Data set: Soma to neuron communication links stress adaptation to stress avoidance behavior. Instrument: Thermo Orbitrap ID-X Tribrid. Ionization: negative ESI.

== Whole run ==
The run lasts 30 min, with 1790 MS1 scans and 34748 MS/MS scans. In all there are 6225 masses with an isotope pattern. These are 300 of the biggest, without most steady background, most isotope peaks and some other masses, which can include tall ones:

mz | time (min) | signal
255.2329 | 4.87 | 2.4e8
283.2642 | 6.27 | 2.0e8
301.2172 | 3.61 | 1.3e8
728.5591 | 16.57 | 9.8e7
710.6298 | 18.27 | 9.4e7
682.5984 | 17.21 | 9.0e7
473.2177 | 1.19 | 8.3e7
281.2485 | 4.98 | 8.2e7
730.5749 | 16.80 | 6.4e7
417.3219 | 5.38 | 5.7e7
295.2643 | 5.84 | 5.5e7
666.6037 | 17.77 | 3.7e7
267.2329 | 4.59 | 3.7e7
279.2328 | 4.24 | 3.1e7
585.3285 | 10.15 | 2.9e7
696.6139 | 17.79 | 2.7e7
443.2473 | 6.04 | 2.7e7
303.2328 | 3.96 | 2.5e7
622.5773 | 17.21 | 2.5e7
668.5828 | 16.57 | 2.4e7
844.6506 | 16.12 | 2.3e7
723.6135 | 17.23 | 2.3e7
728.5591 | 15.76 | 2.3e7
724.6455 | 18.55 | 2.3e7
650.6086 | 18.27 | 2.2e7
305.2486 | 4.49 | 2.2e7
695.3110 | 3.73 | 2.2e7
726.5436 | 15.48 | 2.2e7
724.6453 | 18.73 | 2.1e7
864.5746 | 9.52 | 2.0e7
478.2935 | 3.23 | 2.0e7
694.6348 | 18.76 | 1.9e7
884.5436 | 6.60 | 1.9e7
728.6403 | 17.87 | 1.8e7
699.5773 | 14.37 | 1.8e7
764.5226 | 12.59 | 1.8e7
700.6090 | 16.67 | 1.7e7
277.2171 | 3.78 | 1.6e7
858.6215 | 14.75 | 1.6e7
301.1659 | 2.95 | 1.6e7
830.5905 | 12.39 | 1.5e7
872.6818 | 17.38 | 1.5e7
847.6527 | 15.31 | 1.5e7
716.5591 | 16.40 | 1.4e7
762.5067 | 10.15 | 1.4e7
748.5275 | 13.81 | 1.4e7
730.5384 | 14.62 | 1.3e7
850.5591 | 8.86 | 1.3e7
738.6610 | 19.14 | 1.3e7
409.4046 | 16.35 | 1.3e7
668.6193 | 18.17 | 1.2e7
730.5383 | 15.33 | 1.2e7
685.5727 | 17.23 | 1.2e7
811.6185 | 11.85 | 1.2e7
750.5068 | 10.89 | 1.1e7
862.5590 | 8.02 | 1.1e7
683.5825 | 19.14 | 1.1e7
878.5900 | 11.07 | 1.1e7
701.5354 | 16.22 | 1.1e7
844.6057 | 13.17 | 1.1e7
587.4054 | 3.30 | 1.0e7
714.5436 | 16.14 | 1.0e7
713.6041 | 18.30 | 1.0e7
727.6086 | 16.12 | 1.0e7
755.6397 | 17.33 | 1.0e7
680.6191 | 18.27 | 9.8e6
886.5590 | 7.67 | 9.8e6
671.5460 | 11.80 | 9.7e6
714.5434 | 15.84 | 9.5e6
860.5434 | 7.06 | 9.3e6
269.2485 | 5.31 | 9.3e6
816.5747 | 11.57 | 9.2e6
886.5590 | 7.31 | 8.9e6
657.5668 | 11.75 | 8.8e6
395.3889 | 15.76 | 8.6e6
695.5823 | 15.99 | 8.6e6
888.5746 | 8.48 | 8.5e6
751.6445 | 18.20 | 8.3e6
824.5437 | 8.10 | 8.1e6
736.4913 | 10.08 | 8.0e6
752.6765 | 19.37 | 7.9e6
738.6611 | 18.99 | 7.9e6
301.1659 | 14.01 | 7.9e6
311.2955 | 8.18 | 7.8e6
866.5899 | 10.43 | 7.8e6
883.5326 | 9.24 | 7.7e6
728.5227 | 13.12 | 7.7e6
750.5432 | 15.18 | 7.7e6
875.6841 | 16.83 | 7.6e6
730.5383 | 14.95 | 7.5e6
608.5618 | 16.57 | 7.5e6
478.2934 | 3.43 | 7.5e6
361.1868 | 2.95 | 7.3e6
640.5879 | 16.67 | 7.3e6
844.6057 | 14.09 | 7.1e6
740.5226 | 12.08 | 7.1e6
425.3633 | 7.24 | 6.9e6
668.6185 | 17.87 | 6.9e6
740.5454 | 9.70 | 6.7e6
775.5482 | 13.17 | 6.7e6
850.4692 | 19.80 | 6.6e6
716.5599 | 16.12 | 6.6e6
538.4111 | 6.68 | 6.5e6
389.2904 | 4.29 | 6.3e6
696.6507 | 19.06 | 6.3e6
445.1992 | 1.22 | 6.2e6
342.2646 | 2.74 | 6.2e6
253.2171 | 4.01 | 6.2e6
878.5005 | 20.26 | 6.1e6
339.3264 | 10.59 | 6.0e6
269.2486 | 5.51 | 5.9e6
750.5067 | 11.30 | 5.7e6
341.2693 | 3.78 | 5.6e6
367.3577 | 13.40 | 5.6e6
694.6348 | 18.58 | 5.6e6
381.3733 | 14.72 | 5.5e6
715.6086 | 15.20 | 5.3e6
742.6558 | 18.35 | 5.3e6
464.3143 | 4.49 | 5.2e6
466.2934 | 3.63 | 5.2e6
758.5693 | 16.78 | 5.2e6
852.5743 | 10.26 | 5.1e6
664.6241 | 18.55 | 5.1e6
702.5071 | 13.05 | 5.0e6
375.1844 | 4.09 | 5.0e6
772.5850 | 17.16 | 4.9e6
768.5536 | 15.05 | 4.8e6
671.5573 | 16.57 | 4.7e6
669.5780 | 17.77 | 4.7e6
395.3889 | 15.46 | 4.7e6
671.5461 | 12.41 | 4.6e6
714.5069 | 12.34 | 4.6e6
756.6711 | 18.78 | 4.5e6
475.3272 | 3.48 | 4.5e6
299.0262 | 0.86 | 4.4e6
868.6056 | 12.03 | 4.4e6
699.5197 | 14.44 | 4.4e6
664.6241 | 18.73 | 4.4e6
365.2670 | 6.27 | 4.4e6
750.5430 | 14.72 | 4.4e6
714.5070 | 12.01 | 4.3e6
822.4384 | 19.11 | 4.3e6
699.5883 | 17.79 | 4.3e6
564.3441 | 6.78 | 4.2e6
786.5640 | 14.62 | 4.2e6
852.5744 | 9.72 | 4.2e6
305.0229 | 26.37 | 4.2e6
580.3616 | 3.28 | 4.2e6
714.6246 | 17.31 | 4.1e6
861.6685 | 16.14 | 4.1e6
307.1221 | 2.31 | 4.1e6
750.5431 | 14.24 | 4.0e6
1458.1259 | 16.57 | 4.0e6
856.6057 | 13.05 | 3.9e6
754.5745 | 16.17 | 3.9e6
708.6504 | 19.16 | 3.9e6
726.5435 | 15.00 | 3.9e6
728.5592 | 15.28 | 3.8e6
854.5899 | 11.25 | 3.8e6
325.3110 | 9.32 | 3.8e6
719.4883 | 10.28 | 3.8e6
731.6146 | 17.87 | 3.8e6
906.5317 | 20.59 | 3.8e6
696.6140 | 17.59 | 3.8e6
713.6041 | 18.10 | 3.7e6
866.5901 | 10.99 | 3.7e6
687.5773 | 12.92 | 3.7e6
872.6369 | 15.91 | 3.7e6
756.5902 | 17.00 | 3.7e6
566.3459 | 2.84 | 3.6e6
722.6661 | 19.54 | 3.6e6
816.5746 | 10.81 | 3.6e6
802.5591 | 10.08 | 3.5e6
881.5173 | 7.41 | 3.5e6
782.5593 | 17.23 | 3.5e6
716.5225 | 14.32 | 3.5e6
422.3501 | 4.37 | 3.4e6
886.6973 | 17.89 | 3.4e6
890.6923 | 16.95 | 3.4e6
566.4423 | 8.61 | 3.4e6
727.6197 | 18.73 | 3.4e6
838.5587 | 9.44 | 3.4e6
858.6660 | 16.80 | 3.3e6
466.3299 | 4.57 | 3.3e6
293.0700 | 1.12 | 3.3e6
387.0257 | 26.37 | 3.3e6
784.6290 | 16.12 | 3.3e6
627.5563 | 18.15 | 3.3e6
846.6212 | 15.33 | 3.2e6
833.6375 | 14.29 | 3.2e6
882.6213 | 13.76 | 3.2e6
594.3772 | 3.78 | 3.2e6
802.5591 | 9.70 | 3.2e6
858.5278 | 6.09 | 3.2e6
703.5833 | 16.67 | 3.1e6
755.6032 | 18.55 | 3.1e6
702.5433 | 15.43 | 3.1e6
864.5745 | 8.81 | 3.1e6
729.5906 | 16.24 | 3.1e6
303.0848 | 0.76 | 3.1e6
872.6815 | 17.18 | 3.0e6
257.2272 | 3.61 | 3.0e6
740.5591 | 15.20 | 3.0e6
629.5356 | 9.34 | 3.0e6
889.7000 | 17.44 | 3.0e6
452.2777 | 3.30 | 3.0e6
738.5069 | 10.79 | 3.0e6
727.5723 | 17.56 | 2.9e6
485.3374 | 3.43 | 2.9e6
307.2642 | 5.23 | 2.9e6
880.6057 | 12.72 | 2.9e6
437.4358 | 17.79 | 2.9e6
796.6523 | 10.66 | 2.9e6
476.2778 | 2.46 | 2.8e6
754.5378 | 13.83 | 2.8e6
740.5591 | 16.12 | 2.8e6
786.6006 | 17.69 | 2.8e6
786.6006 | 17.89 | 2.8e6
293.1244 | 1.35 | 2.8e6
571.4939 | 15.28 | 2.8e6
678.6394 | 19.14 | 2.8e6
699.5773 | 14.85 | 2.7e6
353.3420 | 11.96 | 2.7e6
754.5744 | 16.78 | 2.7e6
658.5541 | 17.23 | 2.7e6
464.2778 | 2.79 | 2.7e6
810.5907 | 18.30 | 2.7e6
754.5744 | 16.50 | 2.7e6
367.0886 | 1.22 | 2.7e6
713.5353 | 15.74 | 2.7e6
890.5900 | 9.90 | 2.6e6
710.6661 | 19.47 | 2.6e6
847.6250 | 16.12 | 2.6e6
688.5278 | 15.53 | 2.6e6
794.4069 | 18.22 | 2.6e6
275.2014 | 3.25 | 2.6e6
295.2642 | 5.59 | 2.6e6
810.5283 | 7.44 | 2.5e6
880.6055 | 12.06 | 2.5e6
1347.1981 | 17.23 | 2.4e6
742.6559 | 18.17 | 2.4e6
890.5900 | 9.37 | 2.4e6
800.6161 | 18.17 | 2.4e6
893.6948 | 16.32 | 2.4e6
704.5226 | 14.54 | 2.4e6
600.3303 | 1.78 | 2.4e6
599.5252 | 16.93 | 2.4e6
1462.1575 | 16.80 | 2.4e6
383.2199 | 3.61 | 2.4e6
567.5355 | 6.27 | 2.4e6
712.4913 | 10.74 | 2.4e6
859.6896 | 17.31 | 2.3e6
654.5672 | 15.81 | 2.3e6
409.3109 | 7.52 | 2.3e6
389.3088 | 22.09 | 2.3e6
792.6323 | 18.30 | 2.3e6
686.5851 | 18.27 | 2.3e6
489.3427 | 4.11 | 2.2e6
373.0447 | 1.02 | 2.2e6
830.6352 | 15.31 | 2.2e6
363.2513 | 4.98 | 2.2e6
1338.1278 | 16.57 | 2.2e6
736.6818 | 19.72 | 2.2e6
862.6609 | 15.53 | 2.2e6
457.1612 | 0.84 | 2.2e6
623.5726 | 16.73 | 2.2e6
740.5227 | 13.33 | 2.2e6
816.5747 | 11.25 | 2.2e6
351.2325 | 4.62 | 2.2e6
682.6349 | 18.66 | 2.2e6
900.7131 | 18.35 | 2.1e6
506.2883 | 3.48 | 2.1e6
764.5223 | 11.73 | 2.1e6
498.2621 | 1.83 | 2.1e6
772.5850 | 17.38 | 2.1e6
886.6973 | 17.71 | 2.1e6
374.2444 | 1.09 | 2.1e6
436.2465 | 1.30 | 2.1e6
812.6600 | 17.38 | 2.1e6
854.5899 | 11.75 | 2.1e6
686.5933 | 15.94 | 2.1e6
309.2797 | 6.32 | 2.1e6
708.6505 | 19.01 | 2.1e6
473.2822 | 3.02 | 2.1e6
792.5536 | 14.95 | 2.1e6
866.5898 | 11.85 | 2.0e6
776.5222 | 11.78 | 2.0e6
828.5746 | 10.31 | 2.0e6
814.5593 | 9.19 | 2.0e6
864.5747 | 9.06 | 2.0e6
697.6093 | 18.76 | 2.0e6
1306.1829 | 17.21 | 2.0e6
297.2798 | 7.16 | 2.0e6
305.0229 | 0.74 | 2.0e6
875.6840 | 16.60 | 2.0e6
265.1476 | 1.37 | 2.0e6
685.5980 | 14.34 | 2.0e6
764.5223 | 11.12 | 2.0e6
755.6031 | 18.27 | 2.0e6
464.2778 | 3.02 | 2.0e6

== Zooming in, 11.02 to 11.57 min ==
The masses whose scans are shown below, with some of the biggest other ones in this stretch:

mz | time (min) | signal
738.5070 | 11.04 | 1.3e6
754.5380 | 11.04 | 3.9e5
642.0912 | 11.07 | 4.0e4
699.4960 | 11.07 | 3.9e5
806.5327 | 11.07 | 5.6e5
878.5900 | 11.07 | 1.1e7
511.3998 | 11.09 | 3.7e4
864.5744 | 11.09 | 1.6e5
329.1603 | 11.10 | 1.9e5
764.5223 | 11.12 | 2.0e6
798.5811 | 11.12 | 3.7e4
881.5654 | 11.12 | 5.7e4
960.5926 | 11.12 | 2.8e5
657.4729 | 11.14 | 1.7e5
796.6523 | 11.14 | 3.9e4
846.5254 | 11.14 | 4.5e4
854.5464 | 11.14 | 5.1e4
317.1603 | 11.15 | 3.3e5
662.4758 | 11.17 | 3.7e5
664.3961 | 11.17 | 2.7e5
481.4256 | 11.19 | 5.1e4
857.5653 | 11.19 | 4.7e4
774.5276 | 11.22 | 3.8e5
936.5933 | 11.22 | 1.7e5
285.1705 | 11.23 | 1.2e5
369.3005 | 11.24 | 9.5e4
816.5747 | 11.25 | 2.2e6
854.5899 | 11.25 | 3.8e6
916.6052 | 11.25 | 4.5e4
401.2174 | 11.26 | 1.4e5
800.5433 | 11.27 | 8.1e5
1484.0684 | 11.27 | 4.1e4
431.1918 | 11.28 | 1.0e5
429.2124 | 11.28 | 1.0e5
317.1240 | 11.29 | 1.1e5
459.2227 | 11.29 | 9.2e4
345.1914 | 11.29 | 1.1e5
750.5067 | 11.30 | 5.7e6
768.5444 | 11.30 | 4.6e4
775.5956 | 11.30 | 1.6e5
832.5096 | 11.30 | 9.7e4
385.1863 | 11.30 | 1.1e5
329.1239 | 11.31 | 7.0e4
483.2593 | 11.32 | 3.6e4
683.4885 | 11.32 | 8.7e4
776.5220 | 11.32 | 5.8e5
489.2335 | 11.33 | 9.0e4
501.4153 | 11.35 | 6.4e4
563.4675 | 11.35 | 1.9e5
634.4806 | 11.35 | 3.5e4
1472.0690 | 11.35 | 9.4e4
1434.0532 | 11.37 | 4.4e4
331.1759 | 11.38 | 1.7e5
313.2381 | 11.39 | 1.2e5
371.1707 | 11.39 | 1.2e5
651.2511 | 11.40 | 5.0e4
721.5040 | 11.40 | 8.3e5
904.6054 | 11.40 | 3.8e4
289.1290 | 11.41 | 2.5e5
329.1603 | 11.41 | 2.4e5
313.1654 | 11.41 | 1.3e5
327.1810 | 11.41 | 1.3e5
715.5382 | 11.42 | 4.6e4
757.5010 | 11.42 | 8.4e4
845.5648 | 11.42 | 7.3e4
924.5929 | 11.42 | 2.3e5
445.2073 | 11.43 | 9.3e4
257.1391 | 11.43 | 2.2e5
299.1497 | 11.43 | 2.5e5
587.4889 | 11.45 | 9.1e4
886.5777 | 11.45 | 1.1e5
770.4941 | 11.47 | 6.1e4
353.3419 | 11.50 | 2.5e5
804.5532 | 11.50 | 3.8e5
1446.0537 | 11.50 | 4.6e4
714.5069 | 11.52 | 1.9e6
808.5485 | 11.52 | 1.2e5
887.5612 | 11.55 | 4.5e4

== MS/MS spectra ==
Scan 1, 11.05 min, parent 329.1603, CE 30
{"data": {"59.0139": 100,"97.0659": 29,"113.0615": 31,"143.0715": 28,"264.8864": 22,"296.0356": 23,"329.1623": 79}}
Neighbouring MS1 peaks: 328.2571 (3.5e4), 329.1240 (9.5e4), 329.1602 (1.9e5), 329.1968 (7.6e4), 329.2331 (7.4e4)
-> The ion is C16H25O7-. Estimated probability 0.96.
Peak formulas, by exact mass:
59.0139: C2H3O2-
97.0659: C6H9O-
113.0615: C6H9O2-
143.0715: C7H11O3-
329.1623: C16H25O7- precursor

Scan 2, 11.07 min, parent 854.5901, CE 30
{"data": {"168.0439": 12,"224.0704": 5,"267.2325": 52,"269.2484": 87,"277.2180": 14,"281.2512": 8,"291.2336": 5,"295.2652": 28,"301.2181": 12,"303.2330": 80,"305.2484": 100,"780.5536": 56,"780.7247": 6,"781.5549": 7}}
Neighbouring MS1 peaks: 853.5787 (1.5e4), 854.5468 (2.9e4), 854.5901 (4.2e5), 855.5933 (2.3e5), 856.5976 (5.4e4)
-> Fragments are those of a phosphatidylcholine. Mass fits PC 37:4, C45H82NO8P, as [M+CH3COO]-. Sum composition; the individual chains are not resolved.
Peak formulas, by exact mass:
168.0439: C4H11NO4P-
267.2325: C17H31O2-
269.2484: C17H33O2-
277.2180: C18H29O2-
291.2336: C19H31O2-
301.2181: C20H29O2-
303.2330: C20H31O2-
305.2484: C20H33O2-
780.5536: C44H79NO8P- loss of C3H6O2

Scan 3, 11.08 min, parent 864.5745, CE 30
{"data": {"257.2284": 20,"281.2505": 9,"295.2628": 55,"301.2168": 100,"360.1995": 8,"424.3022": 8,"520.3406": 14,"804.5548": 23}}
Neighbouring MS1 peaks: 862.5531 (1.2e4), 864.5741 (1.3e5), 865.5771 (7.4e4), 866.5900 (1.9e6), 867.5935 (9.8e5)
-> Level 3: PC 19:1_20:5 | C47H82NO8P | [M+HCOO]-.
Peak formulas, by exact mass:
301.2168: C20H29O2-
520.3406: C26H51NO7P-
804.5548: C46H79NO8P- loss of C2H4O2

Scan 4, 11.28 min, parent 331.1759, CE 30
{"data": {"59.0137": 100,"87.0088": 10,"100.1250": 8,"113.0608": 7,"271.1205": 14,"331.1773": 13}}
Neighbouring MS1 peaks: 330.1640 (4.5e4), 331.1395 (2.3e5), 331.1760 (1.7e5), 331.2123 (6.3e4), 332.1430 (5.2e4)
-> The ion is C16H27O7-. Estimated probability 0.98.
Peak formulas, by exact mass:
59.0137: C2H3O2-
87.0088: C3H3O3-
113.0608: C6H9O2-
331.1773: C16H27O7- precursor

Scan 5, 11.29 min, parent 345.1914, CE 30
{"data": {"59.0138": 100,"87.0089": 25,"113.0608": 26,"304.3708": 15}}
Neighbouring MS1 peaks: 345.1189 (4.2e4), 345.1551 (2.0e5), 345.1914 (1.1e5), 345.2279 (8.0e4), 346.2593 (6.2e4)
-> The ion is C17H29O7-. Estimated probability 0.97.
Peak formulas, by exact mass:
59.0138: C2H3O2-
87.0089: C3H3O3-
113.0608: C6H9O2-

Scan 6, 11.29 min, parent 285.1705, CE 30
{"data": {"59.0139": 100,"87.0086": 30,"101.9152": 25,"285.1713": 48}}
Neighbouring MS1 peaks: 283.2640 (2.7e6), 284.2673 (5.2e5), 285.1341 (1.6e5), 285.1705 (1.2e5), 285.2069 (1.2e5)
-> The ion is C15H25O5-. Estimated probability 0.90.
Peak formulas, by exact mass:
59.0139: C2H3O2-
87.0086: C3H3O3-
285.1713: C15H25O5- precursor

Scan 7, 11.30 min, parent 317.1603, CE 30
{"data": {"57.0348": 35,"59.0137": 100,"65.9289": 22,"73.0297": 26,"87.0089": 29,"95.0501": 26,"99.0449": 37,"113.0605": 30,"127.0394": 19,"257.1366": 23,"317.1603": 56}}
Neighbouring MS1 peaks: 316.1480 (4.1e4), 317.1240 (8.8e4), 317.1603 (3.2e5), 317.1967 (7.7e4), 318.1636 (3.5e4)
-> The ion is C15H25O7-. Estimated probability 0.92.
Peak formulas, by exact mass:
57.0348: C3H5O-
59.0137: C2H3O2-
73.0297: C3H5O2-
87.0089: C3H3O3-
95.0501: C6H7O-
99.0449: C5H7O2-
113.0605: C6H9O2-
127.0394: C6H7O3-
317.1603: C15H25O7- precursor

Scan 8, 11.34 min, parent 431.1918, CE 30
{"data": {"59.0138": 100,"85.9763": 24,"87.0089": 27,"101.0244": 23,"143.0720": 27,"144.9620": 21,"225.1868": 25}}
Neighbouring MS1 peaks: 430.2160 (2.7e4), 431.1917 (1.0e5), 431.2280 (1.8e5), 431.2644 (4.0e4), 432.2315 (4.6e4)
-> Tentative composition C20H31O10-. Estimated probability 0.69. The spectrum may be mixed.
Peak formulas, by exact mass:
59.0138: C2H3O2-
87.0089: C3H3O3-
101.0244: C4H5O3-
143.0720: C7H11O3-
225.1868: C14H25O2-

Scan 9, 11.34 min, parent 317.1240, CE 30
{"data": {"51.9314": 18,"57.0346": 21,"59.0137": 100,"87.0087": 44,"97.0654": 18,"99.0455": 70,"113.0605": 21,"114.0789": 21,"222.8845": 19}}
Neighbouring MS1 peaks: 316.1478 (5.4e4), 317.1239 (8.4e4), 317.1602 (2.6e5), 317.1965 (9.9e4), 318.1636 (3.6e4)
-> Tentative composition C14H21O8-. Estimated probability 0.57. The spectrum may be mixed.
Peak formulas, by exact mass:
57.0346: C3H5O-
59.0137: C2H3O2-
87.0087: C3H3O3-
97.0654: C6H9O-
99.0455: C5H7O2-
113.0605: C6H9O2-

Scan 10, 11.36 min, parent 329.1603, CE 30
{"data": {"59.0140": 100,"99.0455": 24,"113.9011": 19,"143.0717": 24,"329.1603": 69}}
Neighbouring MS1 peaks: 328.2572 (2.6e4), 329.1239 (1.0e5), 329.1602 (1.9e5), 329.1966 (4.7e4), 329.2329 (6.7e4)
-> Tentative composition C16H25O7-. Estimated probability 0.87. The spectrum may be mixed.
Peak formulas, by exact mass:
59.0140: C2H3O2-
99.0455: C5H7O2-
143.0717: C7H11O3-
329.1603: C16H25O7- precursor

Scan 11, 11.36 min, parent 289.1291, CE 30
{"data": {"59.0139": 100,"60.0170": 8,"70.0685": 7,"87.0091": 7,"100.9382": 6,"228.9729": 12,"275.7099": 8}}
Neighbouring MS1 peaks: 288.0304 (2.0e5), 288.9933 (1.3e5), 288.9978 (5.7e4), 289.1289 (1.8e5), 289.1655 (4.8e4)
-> Tentative composition C13H21O7-. A better scan would help confirm this. Estimated probability 0.88. The spectrum may be mixed.
Peak formulas, by exact mass:
59.0139: C2H3O2-
87.0091: C3H3O3-

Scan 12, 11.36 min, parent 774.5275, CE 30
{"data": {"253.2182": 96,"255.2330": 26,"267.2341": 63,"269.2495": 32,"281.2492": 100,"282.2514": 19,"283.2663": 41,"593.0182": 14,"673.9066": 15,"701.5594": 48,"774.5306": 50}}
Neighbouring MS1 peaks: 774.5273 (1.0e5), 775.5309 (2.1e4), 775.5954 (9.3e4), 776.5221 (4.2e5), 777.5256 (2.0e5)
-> Tentative composition C41H77NO10P-.

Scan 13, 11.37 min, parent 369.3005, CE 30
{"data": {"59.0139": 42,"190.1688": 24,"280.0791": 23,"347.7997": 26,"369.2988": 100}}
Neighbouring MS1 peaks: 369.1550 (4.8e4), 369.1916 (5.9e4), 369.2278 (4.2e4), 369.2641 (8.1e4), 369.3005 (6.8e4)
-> The ion is C22H41O4-. The spectrum may be mixed.

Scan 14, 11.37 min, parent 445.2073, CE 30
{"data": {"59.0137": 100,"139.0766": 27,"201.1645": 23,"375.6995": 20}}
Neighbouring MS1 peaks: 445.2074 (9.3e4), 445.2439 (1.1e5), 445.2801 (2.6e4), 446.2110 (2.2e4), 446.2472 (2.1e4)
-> Tentative composition C21H33O10-. Estimated probability 0.64. The spectrum may be mixed.
Peak formulas, by exact mass:
59.0137: C2H3O2-
139.0766: C8H11O2-
201.1645: C15H21-

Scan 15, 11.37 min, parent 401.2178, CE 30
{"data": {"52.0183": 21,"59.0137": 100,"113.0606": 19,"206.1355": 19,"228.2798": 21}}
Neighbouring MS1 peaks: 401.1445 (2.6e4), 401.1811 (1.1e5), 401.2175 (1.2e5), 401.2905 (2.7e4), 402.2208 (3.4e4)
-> Tentative composition C20H33O8-. Estimated probability 0.67. The spectrum may be mixed.
Peak formulas, by exact mass:
59.0137: C2H3O2-
113.0606: C6H9O2-

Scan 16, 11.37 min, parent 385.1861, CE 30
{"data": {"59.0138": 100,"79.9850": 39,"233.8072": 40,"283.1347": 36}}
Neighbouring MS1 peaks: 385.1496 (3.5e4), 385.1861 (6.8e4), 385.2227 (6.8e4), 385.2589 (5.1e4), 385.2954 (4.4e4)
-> The ion is C19H29O8-. A better scan would help confirm this. Estimated probability 0.92. The spectrum may be mixed.
Peak formulas, by exact mass:
59.0138: C2H3O2-
283.1347: C18H19O3-

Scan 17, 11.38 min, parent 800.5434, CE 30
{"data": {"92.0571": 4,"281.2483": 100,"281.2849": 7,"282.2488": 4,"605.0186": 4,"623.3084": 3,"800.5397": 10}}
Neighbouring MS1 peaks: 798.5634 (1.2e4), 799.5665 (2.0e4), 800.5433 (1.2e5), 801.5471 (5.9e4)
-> Tentative composition C43H79NO10P-. Estimated probability 0.66.
Peak formulas, by exact mass:
281.2483: C18H33O2-
281.2849: C19H37O-
800.5397: C43H79NO10P- precursor

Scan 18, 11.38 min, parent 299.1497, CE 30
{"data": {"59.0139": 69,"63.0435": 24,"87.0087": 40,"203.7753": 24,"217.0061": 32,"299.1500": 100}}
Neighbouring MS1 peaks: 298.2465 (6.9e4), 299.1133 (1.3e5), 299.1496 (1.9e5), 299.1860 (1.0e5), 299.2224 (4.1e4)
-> The ion is C15H23O6-. A better scan would help confirm this. Estimated probability 0.97. The spectrum may be mixed.
Peak formulas, by exact mass:
59.0139: C2H3O2-
87.0087: C3H3O3-
299.1500: C15H23O6- precursor

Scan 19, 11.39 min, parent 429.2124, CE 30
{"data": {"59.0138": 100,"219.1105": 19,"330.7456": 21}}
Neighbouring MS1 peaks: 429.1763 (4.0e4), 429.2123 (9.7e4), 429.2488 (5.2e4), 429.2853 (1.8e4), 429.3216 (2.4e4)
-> The ion is C21H33O9-. A better scan would help confirm this. Estimated probability 0.93. The spectrum may be mixed.
Peak formulas, by exact mass:
59.0138: C2H3O2-

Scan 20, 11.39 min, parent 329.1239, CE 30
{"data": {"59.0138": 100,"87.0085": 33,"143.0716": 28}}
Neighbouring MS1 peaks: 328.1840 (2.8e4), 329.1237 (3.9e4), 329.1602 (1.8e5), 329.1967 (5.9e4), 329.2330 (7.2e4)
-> Tentative composition C15H21O8-. A better scan would help confirm this. Estimated probability 0.89. The spectrum may be mixed.
Peak formulas, by exact mass:
59.0138: C2H3O2-
87.0085: C3H3O3-
143.0716: C7H11O3-

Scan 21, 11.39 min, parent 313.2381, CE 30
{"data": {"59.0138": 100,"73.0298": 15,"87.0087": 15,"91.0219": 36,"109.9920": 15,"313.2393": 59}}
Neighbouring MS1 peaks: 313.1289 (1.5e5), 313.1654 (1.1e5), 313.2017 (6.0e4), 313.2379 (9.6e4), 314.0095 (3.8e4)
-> Tentative composition C18H33O4-. Estimated probability 0.57. The spectrum may be mixed.
Peak formulas, by exact mass:
59.0138: C2H3O2-
73.0298: C3H5O2-
87.0087: C3H3O3-
313.2393: C18H33O4- precursor

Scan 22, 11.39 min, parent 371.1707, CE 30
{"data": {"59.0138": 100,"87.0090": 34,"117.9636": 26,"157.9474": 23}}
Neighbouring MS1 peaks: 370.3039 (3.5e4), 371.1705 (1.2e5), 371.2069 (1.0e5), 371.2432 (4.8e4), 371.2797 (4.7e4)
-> Tentative composition C18H27O8-. Estimated probability 0.87. The spectrum may be mixed.
Peak formulas, by exact mass:
59.0138: C2H3O2-
87.0090: C3H3O3-

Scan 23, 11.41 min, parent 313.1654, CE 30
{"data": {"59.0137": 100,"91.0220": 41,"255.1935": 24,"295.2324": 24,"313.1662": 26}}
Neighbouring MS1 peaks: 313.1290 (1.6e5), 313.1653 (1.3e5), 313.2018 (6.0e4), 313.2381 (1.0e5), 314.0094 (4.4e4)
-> Tentative composition C16H25O6-. A better scan would help confirm this. Estimated probability 0.86. The spectrum may be mixed.
Peak formulas, by exact mass:
59.0137: C2H3O2-
313.1662: C16H25O6- precursor

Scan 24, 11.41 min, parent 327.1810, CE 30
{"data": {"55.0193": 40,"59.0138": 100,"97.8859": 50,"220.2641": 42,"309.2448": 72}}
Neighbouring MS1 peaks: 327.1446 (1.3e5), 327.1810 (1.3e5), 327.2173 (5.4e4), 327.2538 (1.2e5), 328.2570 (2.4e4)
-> Tentative composition C17H27O6-. The spectrum may be mixed.

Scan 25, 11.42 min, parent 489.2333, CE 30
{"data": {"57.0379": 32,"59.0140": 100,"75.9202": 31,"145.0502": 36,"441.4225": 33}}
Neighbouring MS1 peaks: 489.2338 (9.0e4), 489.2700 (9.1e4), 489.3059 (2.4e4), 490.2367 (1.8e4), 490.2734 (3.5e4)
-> Tentative composition C23H37O11-. Estimated probability 0.83. The spectrum may be mixed.
Peak formulas, by exact mass:
59.0140: C2H3O2-
145.0502: C6H9O4-

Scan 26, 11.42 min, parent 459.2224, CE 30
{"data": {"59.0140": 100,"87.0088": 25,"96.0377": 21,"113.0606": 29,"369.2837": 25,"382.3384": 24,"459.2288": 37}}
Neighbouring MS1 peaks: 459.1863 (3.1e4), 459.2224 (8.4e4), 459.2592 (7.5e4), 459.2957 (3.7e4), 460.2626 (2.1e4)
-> Tentative composition C22H35O10-. A better scan would help confirm this. Estimated probability 0.83. The spectrum may be mixed.
Peak formulas, by exact mass:
59.0140: C2H3O2-
87.0088: C3H3O3-
113.0606: C6H9O2-
459.2288: C22H35O10- precursor

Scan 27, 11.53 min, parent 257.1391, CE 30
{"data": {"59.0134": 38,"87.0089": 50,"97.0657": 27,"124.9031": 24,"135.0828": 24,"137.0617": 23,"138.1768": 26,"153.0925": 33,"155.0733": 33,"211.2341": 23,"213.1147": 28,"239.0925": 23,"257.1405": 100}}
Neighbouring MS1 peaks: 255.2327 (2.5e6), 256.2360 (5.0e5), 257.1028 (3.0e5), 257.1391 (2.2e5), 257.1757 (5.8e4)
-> The ion is C13H21O5-. A better scan would help confirm this. The spectrum may be mixed.

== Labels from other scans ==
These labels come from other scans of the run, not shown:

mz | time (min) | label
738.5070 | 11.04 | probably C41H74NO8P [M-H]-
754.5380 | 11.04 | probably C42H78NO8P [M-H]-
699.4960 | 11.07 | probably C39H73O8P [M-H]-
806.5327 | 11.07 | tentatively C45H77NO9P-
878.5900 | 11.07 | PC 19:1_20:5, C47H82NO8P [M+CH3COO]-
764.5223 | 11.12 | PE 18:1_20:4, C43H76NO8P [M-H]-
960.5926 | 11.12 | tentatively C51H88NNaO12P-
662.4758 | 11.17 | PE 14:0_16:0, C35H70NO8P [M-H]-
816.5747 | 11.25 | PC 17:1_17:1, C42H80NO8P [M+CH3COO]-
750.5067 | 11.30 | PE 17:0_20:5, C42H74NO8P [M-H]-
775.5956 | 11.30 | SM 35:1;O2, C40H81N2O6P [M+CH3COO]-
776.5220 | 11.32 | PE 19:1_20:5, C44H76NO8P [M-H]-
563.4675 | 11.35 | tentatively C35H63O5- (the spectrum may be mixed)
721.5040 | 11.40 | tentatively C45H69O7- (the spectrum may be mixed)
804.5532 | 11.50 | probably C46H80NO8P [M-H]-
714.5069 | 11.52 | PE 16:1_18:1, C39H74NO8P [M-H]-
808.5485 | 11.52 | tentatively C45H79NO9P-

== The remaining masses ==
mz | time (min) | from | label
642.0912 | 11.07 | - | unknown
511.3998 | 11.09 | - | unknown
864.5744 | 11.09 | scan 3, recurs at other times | PC 19:1_20:5, C47H82NO8P [M+HCOO]- (perhaps background, or a peak's tail)
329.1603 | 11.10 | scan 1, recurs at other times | C16H25O7- (perhaps background, or a peak's tail)
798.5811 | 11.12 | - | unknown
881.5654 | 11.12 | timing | probably [M+NO3]- of the molecule that gives 878.5900 (PC 19:1_20:5)
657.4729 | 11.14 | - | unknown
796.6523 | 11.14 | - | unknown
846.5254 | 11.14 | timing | probably [M-H+CH3COONa]- of the molecule that gives 764.5223 (PE 18:1_20:4)
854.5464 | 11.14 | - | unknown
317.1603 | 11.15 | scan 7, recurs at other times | C15H25O7- (perhaps background, or a peak's tail)
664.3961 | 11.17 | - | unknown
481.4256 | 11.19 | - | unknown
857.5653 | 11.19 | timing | probably [M+NO3]- of the molecule that gives 854.5899 (PC 37:4)
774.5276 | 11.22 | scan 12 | tentatively C41H77NO10P-
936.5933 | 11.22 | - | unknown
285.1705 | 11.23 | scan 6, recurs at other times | C15H25O5- (perhaps background, or a peak's tail)
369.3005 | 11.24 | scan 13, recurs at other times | probably C22H41O4- (the spectrum may be mixed) (perhaps background, or a peak's tail)
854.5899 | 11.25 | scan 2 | PC 37:4, C45H82NO8P [M+CH3COO]-
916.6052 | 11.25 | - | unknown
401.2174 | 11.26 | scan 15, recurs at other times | tentatively C20H33O8- (the spectrum may be mixed) (perhaps background, or a peak's tail)
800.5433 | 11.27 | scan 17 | tentatively C43H79NO10P-
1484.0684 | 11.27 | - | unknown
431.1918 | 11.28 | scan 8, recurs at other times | tentatively C20H31O10- (the spectrum may be mixed) (perhaps background, or a peak's tail)
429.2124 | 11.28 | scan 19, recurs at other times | probably C21H33O9- (the spectrum may be mixed) (perhaps background, or a peak's tail)
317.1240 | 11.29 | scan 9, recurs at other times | tentatively C14H21O8- (the spectrum may be mixed) (perhaps background, or a peak's tail)
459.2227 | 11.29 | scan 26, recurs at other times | tentatively C22H35O10- (the spectrum may be mixed) (perhaps background, or a peak's tail)
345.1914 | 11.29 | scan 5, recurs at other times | C17H29O7- (perhaps background, or a peak's tail)
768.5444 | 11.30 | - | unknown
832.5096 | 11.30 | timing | probably [M-H+CH3COONa]- of the molecule that gives 750.5067 (PE 17:0_20:5)
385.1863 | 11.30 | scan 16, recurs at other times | probably C19H29O8- (the spectrum may be mixed) (perhaps background, or a peak's tail)
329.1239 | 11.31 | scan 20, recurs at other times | tentatively C15H21O8- (the spectrum may be mixed) (perhaps background, or a peak's tail)
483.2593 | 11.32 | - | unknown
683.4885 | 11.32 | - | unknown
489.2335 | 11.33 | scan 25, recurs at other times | tentatively C23H37O11- (the spectrum may be mixed) (perhaps background, or a peak's tail)
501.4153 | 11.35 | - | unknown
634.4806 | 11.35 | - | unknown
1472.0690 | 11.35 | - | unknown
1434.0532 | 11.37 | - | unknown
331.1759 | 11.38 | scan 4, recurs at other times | C16H27O7- (perhaps background, or a peak's tail)
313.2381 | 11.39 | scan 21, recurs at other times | tentatively C18H33O4- (the spectrum may be mixed) (perhaps background, or a peak's tail)
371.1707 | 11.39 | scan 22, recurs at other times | tentatively C18H27O8- (the spectrum may be mixed) (perhaps background, or a peak's tail)
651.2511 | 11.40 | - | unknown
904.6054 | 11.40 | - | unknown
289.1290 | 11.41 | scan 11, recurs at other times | tentatively C13H21O7- (the spectrum may be mixed) (perhaps background, or a peak's tail)
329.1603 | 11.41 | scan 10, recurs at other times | tentatively C16H25O7- (the spectrum may be mixed) (perhaps background, or a peak's tail)
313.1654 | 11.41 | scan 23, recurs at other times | tentatively C16H25O6- (the spectrum may be mixed) (perhaps background, or a peak's tail)
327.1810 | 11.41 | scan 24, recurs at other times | tentatively C17H27O6- (the spectrum may be mixed) (perhaps background, or a peak's tail)
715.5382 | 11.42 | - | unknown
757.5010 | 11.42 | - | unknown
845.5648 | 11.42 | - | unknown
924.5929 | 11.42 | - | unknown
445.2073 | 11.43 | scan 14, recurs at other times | tentatively C21H33O10- (the spectrum may be mixed) (perhaps background, or a peak's tail)
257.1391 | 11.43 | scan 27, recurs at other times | probably C13H21O5- (the spectrum may be mixed) (perhaps background, or a peak's tail)
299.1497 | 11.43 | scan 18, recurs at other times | probably C15H23O6- (the spectrum may be mixed) (perhaps background, or a peak's tail)
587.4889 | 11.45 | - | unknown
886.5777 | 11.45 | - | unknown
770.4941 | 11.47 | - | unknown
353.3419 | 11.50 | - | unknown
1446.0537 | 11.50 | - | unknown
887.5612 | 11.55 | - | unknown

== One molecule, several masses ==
- At 11.07 min, 2 masses probably come from one molecule, PC 19:1_20:5 (C47H82NO8P): 878.5900 [M+CH3COO]- and 881.5654 [M+NO3]-.
- At 11.12 min, 2 masses probably come from one molecule, PE 18:1_20:4 (C43H76NO8P): 764.5223 [M-H]- and 846.5254 [M-H+CH3COONa]-.
- At 11.25 min, 2 masses probably come from one molecule, PC 37:4 (C45H82NO8P): 854.5899 [M+CH3COO]- and 857.5653 [M+NO3]-.
- At 11.30 min, 2 masses probably come from one molecule, PE 17:0_20:5 (C42H74NO8P): 750.5067 [M-H]- and 832.5096 [M-H+CH3COONa]-.